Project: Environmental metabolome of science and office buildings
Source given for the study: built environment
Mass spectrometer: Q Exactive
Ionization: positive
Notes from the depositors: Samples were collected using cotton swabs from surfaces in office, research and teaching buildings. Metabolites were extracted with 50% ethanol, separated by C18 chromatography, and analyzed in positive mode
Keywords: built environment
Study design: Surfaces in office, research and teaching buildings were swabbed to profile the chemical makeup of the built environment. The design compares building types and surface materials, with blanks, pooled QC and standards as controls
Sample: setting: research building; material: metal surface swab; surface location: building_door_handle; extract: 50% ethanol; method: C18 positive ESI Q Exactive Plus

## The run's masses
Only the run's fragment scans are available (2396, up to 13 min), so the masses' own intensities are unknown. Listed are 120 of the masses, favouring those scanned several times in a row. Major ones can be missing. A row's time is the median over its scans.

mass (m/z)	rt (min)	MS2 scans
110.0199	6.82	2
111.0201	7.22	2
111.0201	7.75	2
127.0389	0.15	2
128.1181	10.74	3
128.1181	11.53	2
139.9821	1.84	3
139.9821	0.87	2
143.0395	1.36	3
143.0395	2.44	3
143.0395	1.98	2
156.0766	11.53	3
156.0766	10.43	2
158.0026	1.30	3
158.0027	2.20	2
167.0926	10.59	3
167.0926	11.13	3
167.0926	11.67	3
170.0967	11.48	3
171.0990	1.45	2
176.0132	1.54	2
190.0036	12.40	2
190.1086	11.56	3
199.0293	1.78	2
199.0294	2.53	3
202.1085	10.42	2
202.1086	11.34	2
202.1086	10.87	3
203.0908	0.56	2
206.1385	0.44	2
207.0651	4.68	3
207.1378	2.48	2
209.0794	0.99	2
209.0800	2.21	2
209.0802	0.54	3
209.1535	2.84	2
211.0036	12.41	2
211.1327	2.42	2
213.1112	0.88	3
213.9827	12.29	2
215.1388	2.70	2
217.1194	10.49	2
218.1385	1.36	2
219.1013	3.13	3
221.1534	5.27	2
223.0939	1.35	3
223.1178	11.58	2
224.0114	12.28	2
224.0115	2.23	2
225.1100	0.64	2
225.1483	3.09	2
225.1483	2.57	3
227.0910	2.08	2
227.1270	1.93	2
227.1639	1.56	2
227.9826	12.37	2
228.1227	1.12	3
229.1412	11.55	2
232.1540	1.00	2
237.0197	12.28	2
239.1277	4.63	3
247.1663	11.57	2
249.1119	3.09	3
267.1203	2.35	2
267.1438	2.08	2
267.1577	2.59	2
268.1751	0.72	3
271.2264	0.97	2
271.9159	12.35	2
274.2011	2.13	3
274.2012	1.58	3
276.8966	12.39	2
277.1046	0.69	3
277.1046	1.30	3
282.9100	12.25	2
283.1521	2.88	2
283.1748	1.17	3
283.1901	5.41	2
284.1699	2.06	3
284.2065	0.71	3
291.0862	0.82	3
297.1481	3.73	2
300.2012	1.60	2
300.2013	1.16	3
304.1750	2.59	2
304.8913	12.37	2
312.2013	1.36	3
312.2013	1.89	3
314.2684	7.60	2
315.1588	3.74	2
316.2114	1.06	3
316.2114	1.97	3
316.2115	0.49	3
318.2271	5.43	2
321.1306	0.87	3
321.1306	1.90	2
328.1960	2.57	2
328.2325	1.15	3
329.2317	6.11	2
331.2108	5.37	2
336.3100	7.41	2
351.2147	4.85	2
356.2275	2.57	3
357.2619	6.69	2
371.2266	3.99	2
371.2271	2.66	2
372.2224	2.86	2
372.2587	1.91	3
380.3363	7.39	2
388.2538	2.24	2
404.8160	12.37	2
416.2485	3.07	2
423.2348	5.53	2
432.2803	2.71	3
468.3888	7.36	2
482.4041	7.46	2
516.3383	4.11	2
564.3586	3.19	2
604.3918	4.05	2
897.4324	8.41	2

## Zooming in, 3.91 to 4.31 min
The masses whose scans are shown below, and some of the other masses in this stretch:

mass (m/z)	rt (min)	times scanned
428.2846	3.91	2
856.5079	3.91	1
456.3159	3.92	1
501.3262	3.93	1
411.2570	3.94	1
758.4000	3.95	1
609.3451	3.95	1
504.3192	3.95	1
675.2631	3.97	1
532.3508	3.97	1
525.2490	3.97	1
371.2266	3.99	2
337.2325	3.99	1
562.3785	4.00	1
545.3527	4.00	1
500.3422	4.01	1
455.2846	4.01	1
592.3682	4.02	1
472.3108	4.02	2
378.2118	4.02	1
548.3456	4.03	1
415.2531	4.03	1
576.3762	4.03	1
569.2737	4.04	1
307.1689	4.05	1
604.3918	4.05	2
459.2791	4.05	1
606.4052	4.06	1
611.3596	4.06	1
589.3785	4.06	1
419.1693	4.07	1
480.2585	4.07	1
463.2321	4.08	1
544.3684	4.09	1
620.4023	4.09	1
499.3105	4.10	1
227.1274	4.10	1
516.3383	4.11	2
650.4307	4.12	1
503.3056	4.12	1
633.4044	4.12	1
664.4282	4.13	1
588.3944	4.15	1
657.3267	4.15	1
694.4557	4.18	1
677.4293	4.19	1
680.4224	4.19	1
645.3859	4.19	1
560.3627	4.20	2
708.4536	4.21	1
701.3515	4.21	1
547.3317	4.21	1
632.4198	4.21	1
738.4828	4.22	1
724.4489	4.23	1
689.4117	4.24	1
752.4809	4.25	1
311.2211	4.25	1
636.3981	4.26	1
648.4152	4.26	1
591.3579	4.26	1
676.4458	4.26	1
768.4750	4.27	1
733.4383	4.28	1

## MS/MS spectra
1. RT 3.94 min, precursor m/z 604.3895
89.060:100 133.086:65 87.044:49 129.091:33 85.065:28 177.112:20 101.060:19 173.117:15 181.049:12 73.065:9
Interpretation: Tentatively C=CCOCCOCCOCCOCCOCCOCCOCCOCCOCCOCCOCCOCCO (C27H54O13, [M+NH4]+).
Assigned peaks:
m/z 181.049 C9H9O4+
m/z 173.117 C9H17O3+
m/z 129.091 C7H13O2+
m/z 101.060 C5H9O2+
m/z 89.060 C4H9O2+
m/z 87.044 C4H7O2+
m/z 85.065 C5H9O+
m/z 73.065 C4H9O+
Structure candidates for C27H54O13 [M+NH4]+, most likely first:
C=CCOCCOCCOCCOCCOCCOCCOCCOCCOCCOCCOCCOCCO, p=0.56
other, p=0.44

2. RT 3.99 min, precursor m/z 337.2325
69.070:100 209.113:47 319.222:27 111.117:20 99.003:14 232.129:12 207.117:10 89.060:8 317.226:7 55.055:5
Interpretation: Neutral losses: H2O to 319.222. Fragments with one fitting formula: 111.117 C8H15+, 89.060 C4H9O2+, 69.070 C5H9+. Ranked ion formulas (unconfirmed): C15H33N2O6+, score 0.36.

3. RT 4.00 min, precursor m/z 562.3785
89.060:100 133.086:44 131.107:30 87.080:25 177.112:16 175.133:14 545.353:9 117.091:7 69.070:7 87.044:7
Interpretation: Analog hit: HO-PEG13-OH | OCCOCCOCCOCCOCCOCCOCCOCCOCCOCCOCCOCCOCCO | [M+NH4]+ | delta -46.0055 | -CH2O2. So [M+NH4]+ of C25H52O12. The link is tentative.
Assigned peaks:
m/z 175.133 C9H19O3+
m/z 131.107 C7H15O2+
m/z 117.091 C6H13O2+
m/z 89.060 C4H9O2+
m/z 87.080 C5H11O+
m/z 87.044 C4H7O2+

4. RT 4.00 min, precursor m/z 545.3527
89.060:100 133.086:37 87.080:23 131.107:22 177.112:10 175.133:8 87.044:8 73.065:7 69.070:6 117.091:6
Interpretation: Elutes with scan 3, and together they fit one molecule, C25H52O12, as [M+NH4]+ there and [M+H]+ here. That would make the ion C25H53O12+.
Assigned peaks:
m/z 175.133 C9H19O3+
m/z 131.107 C7H15O2+
m/z 117.091 C6H13O2+
m/z 89.060 C4H9O2+
m/z 87.080 C5H11O+
m/z 87.044 C4H7O2+
m/z 73.065 C4H9O+
m/z 69.070 C5H9+

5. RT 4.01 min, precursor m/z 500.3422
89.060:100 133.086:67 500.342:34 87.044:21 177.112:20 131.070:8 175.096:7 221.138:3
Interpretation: Ion formula probably C23H50NO10+. Another ion of the same compound would help confirm this.
Assigned peaks:
m/z 500.342 C23H50NO10+ (precursor)
m/z 175.096 C8H15O4+
m/z 131.070 C6H11O3+
m/z 89.060 C4H9O2+
m/z 87.044 C4H7O2+

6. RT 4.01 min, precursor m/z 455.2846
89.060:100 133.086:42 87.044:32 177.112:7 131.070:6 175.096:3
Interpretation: Ion formula probably C21H43O10+.
Assigned peaks:
m/z 131.070 C6H11O3+
m/z 89.060 C4H9O2+
m/z 87.044 C4H7O2+

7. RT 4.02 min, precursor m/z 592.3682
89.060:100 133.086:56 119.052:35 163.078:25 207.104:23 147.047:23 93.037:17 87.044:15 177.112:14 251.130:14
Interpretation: Fragments with one fitting formula: 89.060 C4H9O2+, 87.044 C4H7O2+.

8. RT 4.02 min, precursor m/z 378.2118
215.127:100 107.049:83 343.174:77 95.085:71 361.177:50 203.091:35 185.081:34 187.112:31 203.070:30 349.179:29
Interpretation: Ion formula probably C17H32NO8+.
Assigned peaks:
m/z 343.174 C17H27O7+ loss of H2O + NH3
m/z 215.127 C11H19O4+
m/z 203.091 C9H15O5+
m/z 203.070 C12H11O3+
m/z 187.112 C13H15O+
m/z 185.081 C9H13O4+
m/z 107.049 C7H7O+
m/z 95.085 C7H11+

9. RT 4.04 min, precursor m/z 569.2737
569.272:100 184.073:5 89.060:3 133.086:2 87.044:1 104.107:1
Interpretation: Fragments with one fitting formula: 104.107 C5H14NO+, 89.060 C4H9O2+, 87.044 C4H7O2+.

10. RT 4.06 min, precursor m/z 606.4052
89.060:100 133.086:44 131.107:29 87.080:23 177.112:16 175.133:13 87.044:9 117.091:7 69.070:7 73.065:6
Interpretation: Ion C27H60NO13+, likely [M+NH4]+ of C27H56O13; structure open.
Assigned peaks:
m/z 175.133 C9H19O3+
m/z 131.107 C7H15O2+
m/z 117.091 C6H13O2+
m/z 89.060 C4H9O2+
m/z 87.080 C5H11O+
m/z 87.044 C4H7O2+
m/z 73.065 C4H9O+
m/z 69.070 C5H9+
Structure candidates for C27H56O13 [M+NH4]+, most likely first:
CCCOCCOCCOCCOCCOCCOCCOCCOCCOCCOCCOCCOCCO, p=0.28
CC(C)OCCOCCOCCOCCOCCOCCOCCOCCOCCOCCOCCOCCO, p=0.24
other, p=0.48

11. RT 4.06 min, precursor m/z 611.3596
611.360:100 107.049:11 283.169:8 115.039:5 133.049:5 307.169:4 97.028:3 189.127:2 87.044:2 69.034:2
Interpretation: Appears at about the same time as scan 10, and the two masses fit one molecule, C27H56O13, as [M+NH4]+ there and [M+Na]+ here. That would make the ion C27H56NaO13+.
Assigned peaks:
m/z 611.360 C27H56NaO13+ (precursor)
m/z 307.169 C21H23O2+
m/z 283.169 C19H23O2+
m/z 189.127 C13H17O+
m/z 133.049 C5H9O4+
m/z 115.039 C5H7O3+
m/z 107.049 C7H7O+
m/z 97.028 C5H5O2+
m/z 87.044 C4H7O2+
m/z 69.034 C4H5O+

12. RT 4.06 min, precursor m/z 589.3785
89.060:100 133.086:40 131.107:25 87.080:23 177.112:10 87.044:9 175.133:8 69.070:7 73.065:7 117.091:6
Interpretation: Appears at about the same time as scan 10, and the two masses fit one molecule, C27H56O13, as [M+NH4]+ there and [M+H]+ here. That would make the ion C27H57O13+.
Assigned peaks:
m/z 175.133 C9H19O3+
m/z 131.107 C7H15O2+
m/z 117.091 C6H13O2+
m/z 89.060 C4H9O2+
m/z 87.080 C5H11O+
m/z 87.044 C4H7O2+
m/z 73.065 C4H9O+
m/z 69.070 C5H9+

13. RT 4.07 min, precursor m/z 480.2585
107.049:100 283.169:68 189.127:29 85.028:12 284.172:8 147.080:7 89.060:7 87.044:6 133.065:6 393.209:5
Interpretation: [M+NH4]+, C25H34O8, C(CCCCc1ccc(O)cc1)(CCc1ccc(O)cc1)OC1OC(CO)C(O)C(O)C1O, 2-[1,7-bis(4-hydroxyphenyl)heptan-3-yloxy]-6-(hydroxymethyl)oxane-3,4,5-triol [level 2] No standard was run, so an isomer is possible.
Assigned peaks:
m/z 283.169 C19H23O2+
m/z 189.127 C13H17O+
m/z 147.080 C10H11O+
m/z 133.065 C9H9O+
m/z 107.049 C7H7O+
m/z 85.028 C4H5O2+

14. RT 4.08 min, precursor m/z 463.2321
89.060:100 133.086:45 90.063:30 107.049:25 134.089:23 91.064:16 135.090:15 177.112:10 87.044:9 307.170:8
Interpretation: Elutes with scan 13, and the two masses fit one molecule, C25H34O8, as [M+NH4]+ there and [M+H]+ here. That would make the ion C25H35O8+.
Assigned peaks:
m/z 107.049 C7H7O+
m/z 89.060 C4H9O2+
m/z 87.044 C4H7O2+

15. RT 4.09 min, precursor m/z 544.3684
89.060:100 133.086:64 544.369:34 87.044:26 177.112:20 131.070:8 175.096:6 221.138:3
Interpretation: Ion C25H54NO11+, likely [M+NH4]+ of C25H50O11; structure open.
Assigned peaks:
m/z 544.369 C25H54NO11+ (precursor)
m/z 175.096 C8H15O4+
m/z 131.070 C6H11O3+
m/z 89.060 C4H9O2+
m/z 87.044 C4H7O2+

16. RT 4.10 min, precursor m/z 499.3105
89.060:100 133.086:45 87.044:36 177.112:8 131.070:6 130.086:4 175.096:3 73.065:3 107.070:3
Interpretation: Composition C23H47O11+; not identified further. Likely class: Organooxygen compounds.
Assigned peaks:
m/z 131.070 C6H11O3+
m/z 89.060 C4H9O2+
m/z 87.044 C4H7O2+

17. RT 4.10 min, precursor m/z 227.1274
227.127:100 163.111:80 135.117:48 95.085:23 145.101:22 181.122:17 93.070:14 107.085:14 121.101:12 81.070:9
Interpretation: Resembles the [M+H]+ spectrum of Dodecanedioic acid (O=C(O)CCCCCCCCCCC(=O)O, m/z 231.1591); the precursor differs by -H4. Likely C12H18O4, observed as [M+H]+. The formula is firmer than the structure.
Assigned peaks:
m/z 227.127 C12H19O4+ (precursor)
m/z 181.122 C11H17O2+ loss of CH2O2
m/z 163.111 C11H15O+ loss of CH2O2 + H2O
m/z 145.101 C11H13+
m/z 135.117 C10H15+ loss of C2H4O4
m/z 121.101 C9H13+
m/z 107.085 C8H11+
m/z 95.085 C7H11+
m/z 93.070 C7H9+
m/z 81.070 C6H9+

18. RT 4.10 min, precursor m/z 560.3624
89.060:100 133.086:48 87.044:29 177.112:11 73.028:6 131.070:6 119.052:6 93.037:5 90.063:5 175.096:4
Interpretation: Ion C25H54NO12+, likely [M+NH4]+ of C25H50O12; structure open. Likely class: Organooxygen compounds.
Assigned peaks:
m/z 131.070 C6H11O3+
m/z 89.060 C4H9O2+
m/z 87.044 C4H7O2+
m/z 73.028 C3H5O2+
Structure candidates for C25H50O12 [M+NH4]+, most likely first:
C=CCOCCOCCOCCOCCOCCOCCOCCOCCOCCOCCOCCO, p=0.44
CC(C)(C)OC(=O)CCOCCOCCOCCOCCOCCOCCOCCOCCOCCO, p=0.05
C=C(C)OCCOCCOCCOCCOCCOCCOCCOCCOCCOCCOCCO (in silico), p=0.03
other, p=0.48

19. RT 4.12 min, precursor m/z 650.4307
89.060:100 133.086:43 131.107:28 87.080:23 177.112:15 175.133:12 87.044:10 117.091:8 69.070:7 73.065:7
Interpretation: Ion C29H64NO14+, likely [M+NH4]+ of C29H60O14; structure open.
Assigned peaks:
m/z 175.133 C9H19O3+
m/z 131.107 C7H15O2+
m/z 117.091 C6H13O2+
m/z 89.060 C4H9O2+
m/z 87.080 C5H11O+
m/z 87.044 C4H7O2+
m/z 73.065 C4H9O+
m/z 69.070 C5H9+
Structure candidates for C29H60O14 [M+NH4]+, most likely first:
CCCOCCOCCOCCOCCOCCOCCOCCOCCOCCOCCOCCOCCOCCO (in silico), p=0.09
CC(C)OCCOCCOCCOCCOCCOCCOCCOCCOCCOCCOCCOCCOCCO (in silico), p=0.06
other, p=0.85

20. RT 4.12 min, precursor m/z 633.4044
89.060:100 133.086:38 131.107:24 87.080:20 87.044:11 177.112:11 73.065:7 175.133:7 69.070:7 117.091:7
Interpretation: Comes out with scan 19, and together they fit one molecule, C29H60O14, as [M+NH4]+ there and [M+H]+ here. That would make the ion C29H61O14+.
Assigned peaks:
m/z 175.133 C9H19O3+
m/z 131.107 C7H15O2+
m/z 117.091 C6H13O2+
m/z 89.060 C4H9O2+
m/z 87.080 C5H11O+
m/z 87.044 C4H7O2+
m/z 73.065 C4H9O+
m/z 69.070 C5H9+

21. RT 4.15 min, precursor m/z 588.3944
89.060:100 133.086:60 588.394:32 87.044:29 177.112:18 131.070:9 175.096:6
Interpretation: Ion C27H58NO12+, likely [M+NH4]+ of C27H54O12; structure open.
Assigned peaks:
m/z 588.394 C27H58NO12+ (precursor)
m/z 175.096 C8H15O4+
m/z 131.070 C6H11O3+
m/z 89.060 C4H9O2+
m/z 87.044 C4H7O2+
Structure candidates for C27H54O12 [M+NH4]+, most likely first:
CC(C)OCCOCCOCCOCCOCCOCCOCCOCCOCCOCC(=O)OC(C)(C)C, p=0.19
other, p=0.81

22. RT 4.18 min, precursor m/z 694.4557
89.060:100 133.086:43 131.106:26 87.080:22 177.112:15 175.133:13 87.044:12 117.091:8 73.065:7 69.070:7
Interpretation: Ion formula probably C31H68NO15+.
Assigned peaks:
m/z 175.133 C9H19O3+
m/z 131.106 C7H15O2+
m/z 117.091 C6H13O2+
m/z 89.060 C4H9O2+
m/z 87.080 C5H11O+
m/z 87.044 C4H7O2+
m/z 73.065 C4H9O+
m/z 69.070 C5H9+
Structure candidates for C31H64O15 [M+NH4]+, most likely first:
CCCOCCOCCOCCOCCOCCOCCOCCOCCOCCOCCOCCOCCOCCOCCO, p=0.26
other, p=0.74

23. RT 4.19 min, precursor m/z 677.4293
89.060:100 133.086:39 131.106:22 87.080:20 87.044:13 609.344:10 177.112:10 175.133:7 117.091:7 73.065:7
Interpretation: Ion formula probably C31H65O15+.
Assigned peaks:
m/z 175.133 C9H19O3+
m/z 131.106 C7H15O2+
m/z 117.091 C6H13O2+
m/z 89.060 C4H9O2+
m/z 87.080 C5H11O+
m/z 87.044 C4H7O2+
m/z 73.065 C4H9O+

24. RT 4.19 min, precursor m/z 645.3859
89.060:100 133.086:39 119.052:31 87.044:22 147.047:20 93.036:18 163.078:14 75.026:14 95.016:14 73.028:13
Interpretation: Fragments with one fitting formula: 89.060 C4H9O2+, 87.044 C4H7O2+, 73.028 C3H5O2+.

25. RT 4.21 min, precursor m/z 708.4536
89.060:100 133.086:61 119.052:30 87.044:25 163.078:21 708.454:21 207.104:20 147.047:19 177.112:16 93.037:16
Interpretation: Fragments with one fitting formula: 89.060 C4H9O2+, 87.044 C4H7O2+.

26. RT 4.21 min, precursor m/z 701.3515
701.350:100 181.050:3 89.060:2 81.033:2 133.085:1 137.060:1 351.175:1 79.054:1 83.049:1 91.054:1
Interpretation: Ranked ion formulas (unconfirmed): C38H53O12+, score 0.51. Top candidate: [M+H]+ of C38H52O12. Under C38H53O12+: fragment formulas: 351.175 C26H23O+, 181.050 C9H9O4+, 137.060 C8H9O2+, 91.054 C7H7+, 89.060 C4H9O2+, 83.049 C5H7O+, 81.033 C5H5O+, 79.054 C6H7+.

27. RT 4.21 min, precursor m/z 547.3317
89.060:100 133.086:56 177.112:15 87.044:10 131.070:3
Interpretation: [M+H]+ of C24H50O13, probably dodecaethylene glycol, OCCOCCOCCOCCOCCOCCOCCOCCOCCOCCOCCOCCO.
Assigned peaks:
m/z 89.060 C4H9O2+ from *CCOCCO
m/z 87.044 C4H7O2+
Structure candidates for C24H50O13 [M+H]+, most likely first:
dodecaethylene glycol, OCCOCCOCCOCCOCCOCCOCCOCCOCCOCCOCCOCCO, p=0.84
other, p=0.16

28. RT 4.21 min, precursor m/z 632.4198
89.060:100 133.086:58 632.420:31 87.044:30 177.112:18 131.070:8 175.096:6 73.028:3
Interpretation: Ion C29H62NO13+, likely [M+NH4]+ of C29H58O13; structure open.
Assigned peaks:
m/z 632.420 C29H62NO13+ (precursor)
m/z 175.096 C8H15O4+
m/z 131.070 C6H11O3+
m/z 89.060 C4H9O2+
m/z 87.044 C4H7O2+
Structure candidates for C29H58O13 [M+NH4]+, most likely first:
C=CCOCCOCCOCCOCCOCCOCCOCCOCCOCCOCCOCCOCCOCC, p=0.23
other, p=0.77

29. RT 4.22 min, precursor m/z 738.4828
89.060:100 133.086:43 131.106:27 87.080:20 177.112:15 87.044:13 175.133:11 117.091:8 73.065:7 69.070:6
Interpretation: Ion C33H72NO16+, likely [M+NH4]+ of C33H68O16; structure open.
Assigned peaks:
m/z 175.133 C9H19O3+
m/z 131.106 C7H15O2+
m/z 117.091 C6H13O2+
m/z 89.060 C4H9O2+
m/z 87.080 C5H11O+
m/z 87.044 C4H7O2+
m/z 73.065 C4H9O+
m/z 69.070 C5H9+
Structure candidates for C33H68O16 [M+NH4]+, most likely first:
CCCOCCOCCOCCOCCOCCOCCOCCOCCOCCOCCOCCOCCOCCOCCOCCO, p=0.20
other, p=0.80

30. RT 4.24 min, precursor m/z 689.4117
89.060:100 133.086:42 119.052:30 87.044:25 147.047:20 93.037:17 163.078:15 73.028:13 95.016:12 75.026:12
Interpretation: Fragments with one fitting formula: 89.060 C4H9O2+, 87.044 C4H7O2+, 73.028 C3H5O2+.

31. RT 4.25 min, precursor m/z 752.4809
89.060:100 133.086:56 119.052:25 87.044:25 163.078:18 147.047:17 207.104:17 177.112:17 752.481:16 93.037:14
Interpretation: Fragments with one fitting formula: 89.060 C4H9O2+, 87.044 C4H7O2+.

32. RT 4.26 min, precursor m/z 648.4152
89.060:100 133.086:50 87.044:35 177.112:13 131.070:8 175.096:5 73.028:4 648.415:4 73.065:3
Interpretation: Ion C29H62NO14+, likely [M+NH4]+ of C29H58O14; structure open.
Assigned peaks:
m/z 648.415 C29H62NO14+ (precursor)
m/z 175.096 C8H15O4+
m/z 131.070 C6H11O3+
m/z 89.060 C4H9O2+
m/z 87.044 C4H7O2+
Structure candidates for C29H58O14 [M+NH4]+, most likely first:
COC(=O)CCOCCOCCOCCOCCOCCOCCOCCOCCOCCOCCOCCOC(C)C, p=0.24
C=CCOCCOCCOCCOCCOCCOCCOCCOCCOCCOCCOCCOCCOCCO, p=0.20
CC(C)(C)OC(=O)CCOCCOCCOCCOCCOCCOCCOCCOCCOCCOCCOCCO, p=0.07
other, p=0.49

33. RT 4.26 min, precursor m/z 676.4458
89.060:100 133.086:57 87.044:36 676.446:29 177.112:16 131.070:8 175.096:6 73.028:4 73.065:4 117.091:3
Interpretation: Ion C31H66NO14+, likely [M+NH4]+ of C31H62O14; structure open.
Assigned peaks:
m/z 676.446 C31H66NO14+ (precursor)
m/z 175.096 C8H15O4+
m/z 131.070 C6H11O3+
m/z 89.060 C4H9O2+
m/z 87.044 C4H7O2+
m/z 73.028 C3H5O2+

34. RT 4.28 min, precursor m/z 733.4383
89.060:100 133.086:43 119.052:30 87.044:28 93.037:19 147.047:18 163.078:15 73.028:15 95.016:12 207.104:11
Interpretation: Fragments with one fitting formula: 89.060 C4H9O2+, 87.044 C4H7O2+, 73.028 C3H5O2+.

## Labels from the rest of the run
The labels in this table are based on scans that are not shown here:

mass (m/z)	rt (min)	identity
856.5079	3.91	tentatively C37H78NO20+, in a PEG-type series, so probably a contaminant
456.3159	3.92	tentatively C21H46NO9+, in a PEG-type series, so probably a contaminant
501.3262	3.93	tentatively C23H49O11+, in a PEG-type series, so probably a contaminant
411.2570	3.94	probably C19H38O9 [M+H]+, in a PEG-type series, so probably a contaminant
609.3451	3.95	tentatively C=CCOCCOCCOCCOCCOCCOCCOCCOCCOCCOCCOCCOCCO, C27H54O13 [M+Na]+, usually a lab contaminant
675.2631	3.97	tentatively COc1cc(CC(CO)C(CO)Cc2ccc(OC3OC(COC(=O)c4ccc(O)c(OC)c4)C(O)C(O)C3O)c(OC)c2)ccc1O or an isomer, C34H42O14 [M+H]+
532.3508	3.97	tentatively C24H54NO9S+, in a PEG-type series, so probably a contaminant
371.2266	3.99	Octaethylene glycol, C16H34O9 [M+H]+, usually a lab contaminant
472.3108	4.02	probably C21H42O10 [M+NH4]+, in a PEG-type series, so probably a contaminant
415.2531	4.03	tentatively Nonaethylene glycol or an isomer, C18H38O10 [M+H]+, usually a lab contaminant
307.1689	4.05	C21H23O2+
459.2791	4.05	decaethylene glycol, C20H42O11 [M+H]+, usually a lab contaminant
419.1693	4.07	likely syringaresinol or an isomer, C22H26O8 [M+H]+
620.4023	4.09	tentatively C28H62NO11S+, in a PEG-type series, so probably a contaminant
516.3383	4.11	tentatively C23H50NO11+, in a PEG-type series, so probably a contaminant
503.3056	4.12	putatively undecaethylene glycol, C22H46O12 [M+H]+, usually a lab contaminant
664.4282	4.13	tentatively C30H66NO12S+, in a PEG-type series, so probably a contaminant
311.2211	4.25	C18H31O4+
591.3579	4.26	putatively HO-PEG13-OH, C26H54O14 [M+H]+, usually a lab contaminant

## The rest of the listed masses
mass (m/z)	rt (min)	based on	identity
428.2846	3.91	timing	probably [M+NH4]+ of the molecule that gives 411.2570 (C19H38O9), in a PEG-type series, so probably a contaminant
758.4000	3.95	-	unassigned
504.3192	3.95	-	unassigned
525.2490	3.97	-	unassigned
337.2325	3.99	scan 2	unassigned
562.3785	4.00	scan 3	probably C25H52O12 [M+NH4]+, in a PEG-type series, so probably a contaminant
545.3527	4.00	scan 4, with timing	probably [M+H]+ of the molecule that gives 562.3785 (C25H52O12), in a PEG-type series, so probably a contaminant
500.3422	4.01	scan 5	tentatively C23H50NO10+, in a PEG-type series, so probably a contaminant
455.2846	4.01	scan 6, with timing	probably [M+H]+ of the molecule that gives 472.3108 (C21H42O10), in a PEG-type series, so probably a contaminant
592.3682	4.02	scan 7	unassigned
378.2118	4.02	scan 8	tentatively C17H32NO8+
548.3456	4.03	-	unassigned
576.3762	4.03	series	likely a PEG-type polymer or detergent, in a series with steps of C2H4O
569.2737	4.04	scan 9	unassigned
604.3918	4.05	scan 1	tentatively C=CCOCCOCCOCCOCCOCCOCCOCCOCCOCCOCCOCCOCCO, C27H54O13 [M+NH4]+, usually a lab contaminant
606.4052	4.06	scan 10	probably C27H56O13 [M+NH4]+, in a PEG-type series, so probably a contaminant
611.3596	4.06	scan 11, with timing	probably [M+Na]+ of the molecule that gives 606.4052 (C27H56O13), in a PEG-type series, so probably a contaminant
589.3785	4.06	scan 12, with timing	probably [M+H]+ of the molecule that gives 606.4052 (C27H56O13), in a PEG-type series, so probably a contaminant
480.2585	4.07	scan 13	putatively 2-[1,7-bis(4-hydroxyphenyl)heptan-3-yloxy]-6-(hydroxymethyl)oxane-3,4,5-triol or an isomer, C25H34O8 [M+NH4]+
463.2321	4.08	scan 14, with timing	probably [M+H]+ of the molecule that gives 480.2585 (C25H34O8)
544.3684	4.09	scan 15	probably C25H50O11 [M+NH4]+, in a PEG-type series, so probably a contaminant
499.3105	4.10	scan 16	C23H47O11+, in a PEG-type series, so probably a contaminant
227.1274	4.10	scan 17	probably C12H18O4 [M+H]+
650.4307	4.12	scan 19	probably C29H60O14 [M+NH4]+, in a PEG-type series, so probably a contaminant
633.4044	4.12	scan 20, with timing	probably [M+H]+ of the molecule that gives 650.4307 (C29H60O14), in a PEG-type series, so probably a contaminant
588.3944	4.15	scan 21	probably C27H54O12 [M+NH4]+, in a PEG-type series, so probably a contaminant
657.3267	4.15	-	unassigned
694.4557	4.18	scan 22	tentatively C31H68NO15+, in a PEG-type series, so probably a contaminant
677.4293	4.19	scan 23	tentatively C31H65O15+, in a PEG-type series, so probably a contaminant
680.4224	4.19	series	likely a PEG-type polymer or detergent, in a series with steps of C2H4O
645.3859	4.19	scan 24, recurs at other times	unassigned (perhaps background, or a peak's tail)
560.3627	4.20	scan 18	probably C25H50O12 [M+NH4]+, in a PEG-type series, so probably a contaminant
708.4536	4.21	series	likely a PEG-type polymer or detergent, in a series with steps of C2H4O
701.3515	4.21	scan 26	unassigned
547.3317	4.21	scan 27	likely dodecaethylene glycol, C24H50O13 [M+H]+, usually a lab contaminant
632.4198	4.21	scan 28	probably C29H58O13 [M+NH4]+, in a PEG-type series, so probably a contaminant
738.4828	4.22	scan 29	probably C33H68O16 [M+NH4]+, in a PEG-type series, so probably a contaminant
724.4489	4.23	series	likely a PEG-type polymer or detergent, in a series with steps of C2H4O
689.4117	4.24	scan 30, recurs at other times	unassigned (perhaps background, or a peak's tail)
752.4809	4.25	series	likely a PEG-type polymer or detergent, in a series with steps of C2H4O
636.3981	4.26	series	likely a PEG-type polymer or detergent, in a series with steps of C2H4O
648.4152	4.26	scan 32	probably C29H58O14 [M+NH4]+, in a PEG-type series, so probably a contaminant
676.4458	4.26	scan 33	probably C31H62O14 [M+NH4]+, in a PEG-type series, so probably a contaminant
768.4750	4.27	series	likely a PEG-type polymer or detergent, in a series with steps of C2H4O
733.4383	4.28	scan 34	unassigned

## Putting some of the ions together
- At 3.94 min, 2 masses probably come from one molecule, C19H38O9, in a PEG-type series, so probably a contaminant: 411.2570 [M+H]+ and 428.2846 [M+NH4]+.
- At 4.00 min, 2 masses probably come from one molecule, C25H52O12, in a PEG-type series, so probably a contaminant: 562.3785 [M+NH4]+ and 545.3527 [M+H]+.
- At 4.02 min, 2 masses probably come from one molecule, C21H42O10, in a PEG-type series, so probably a contaminant: 472.3108 [M+NH4]+ and 455.2846 [M+H]+.
- At 4.06 min, 3 masses probably come from one molecule, C27H56O13, in a PEG-type series, so probably a contaminant: 606.4052 [M+NH4]+, 589.3785 [M+H]+ and 611.3596 [M+Na]+.
- At 4.07 min, 2 masses probably come from one molecule, putatively 2-[1,7-bis(4-hydroxyphenyl)heptan-3-yloxy]-6-(hydroxymethyl)oxane-3,4,5-triol or an isomer (C25H34O8): 480.2585 [M+NH4]+ and 463.2321 [M+H]+.
- At 4.12 min, 2 masses probably come from one molecule, C29H60O14, in a PEG-type series, so probably a contaminant: 650.4307 [M+NH4]+ and 633.4044 [M+H]+.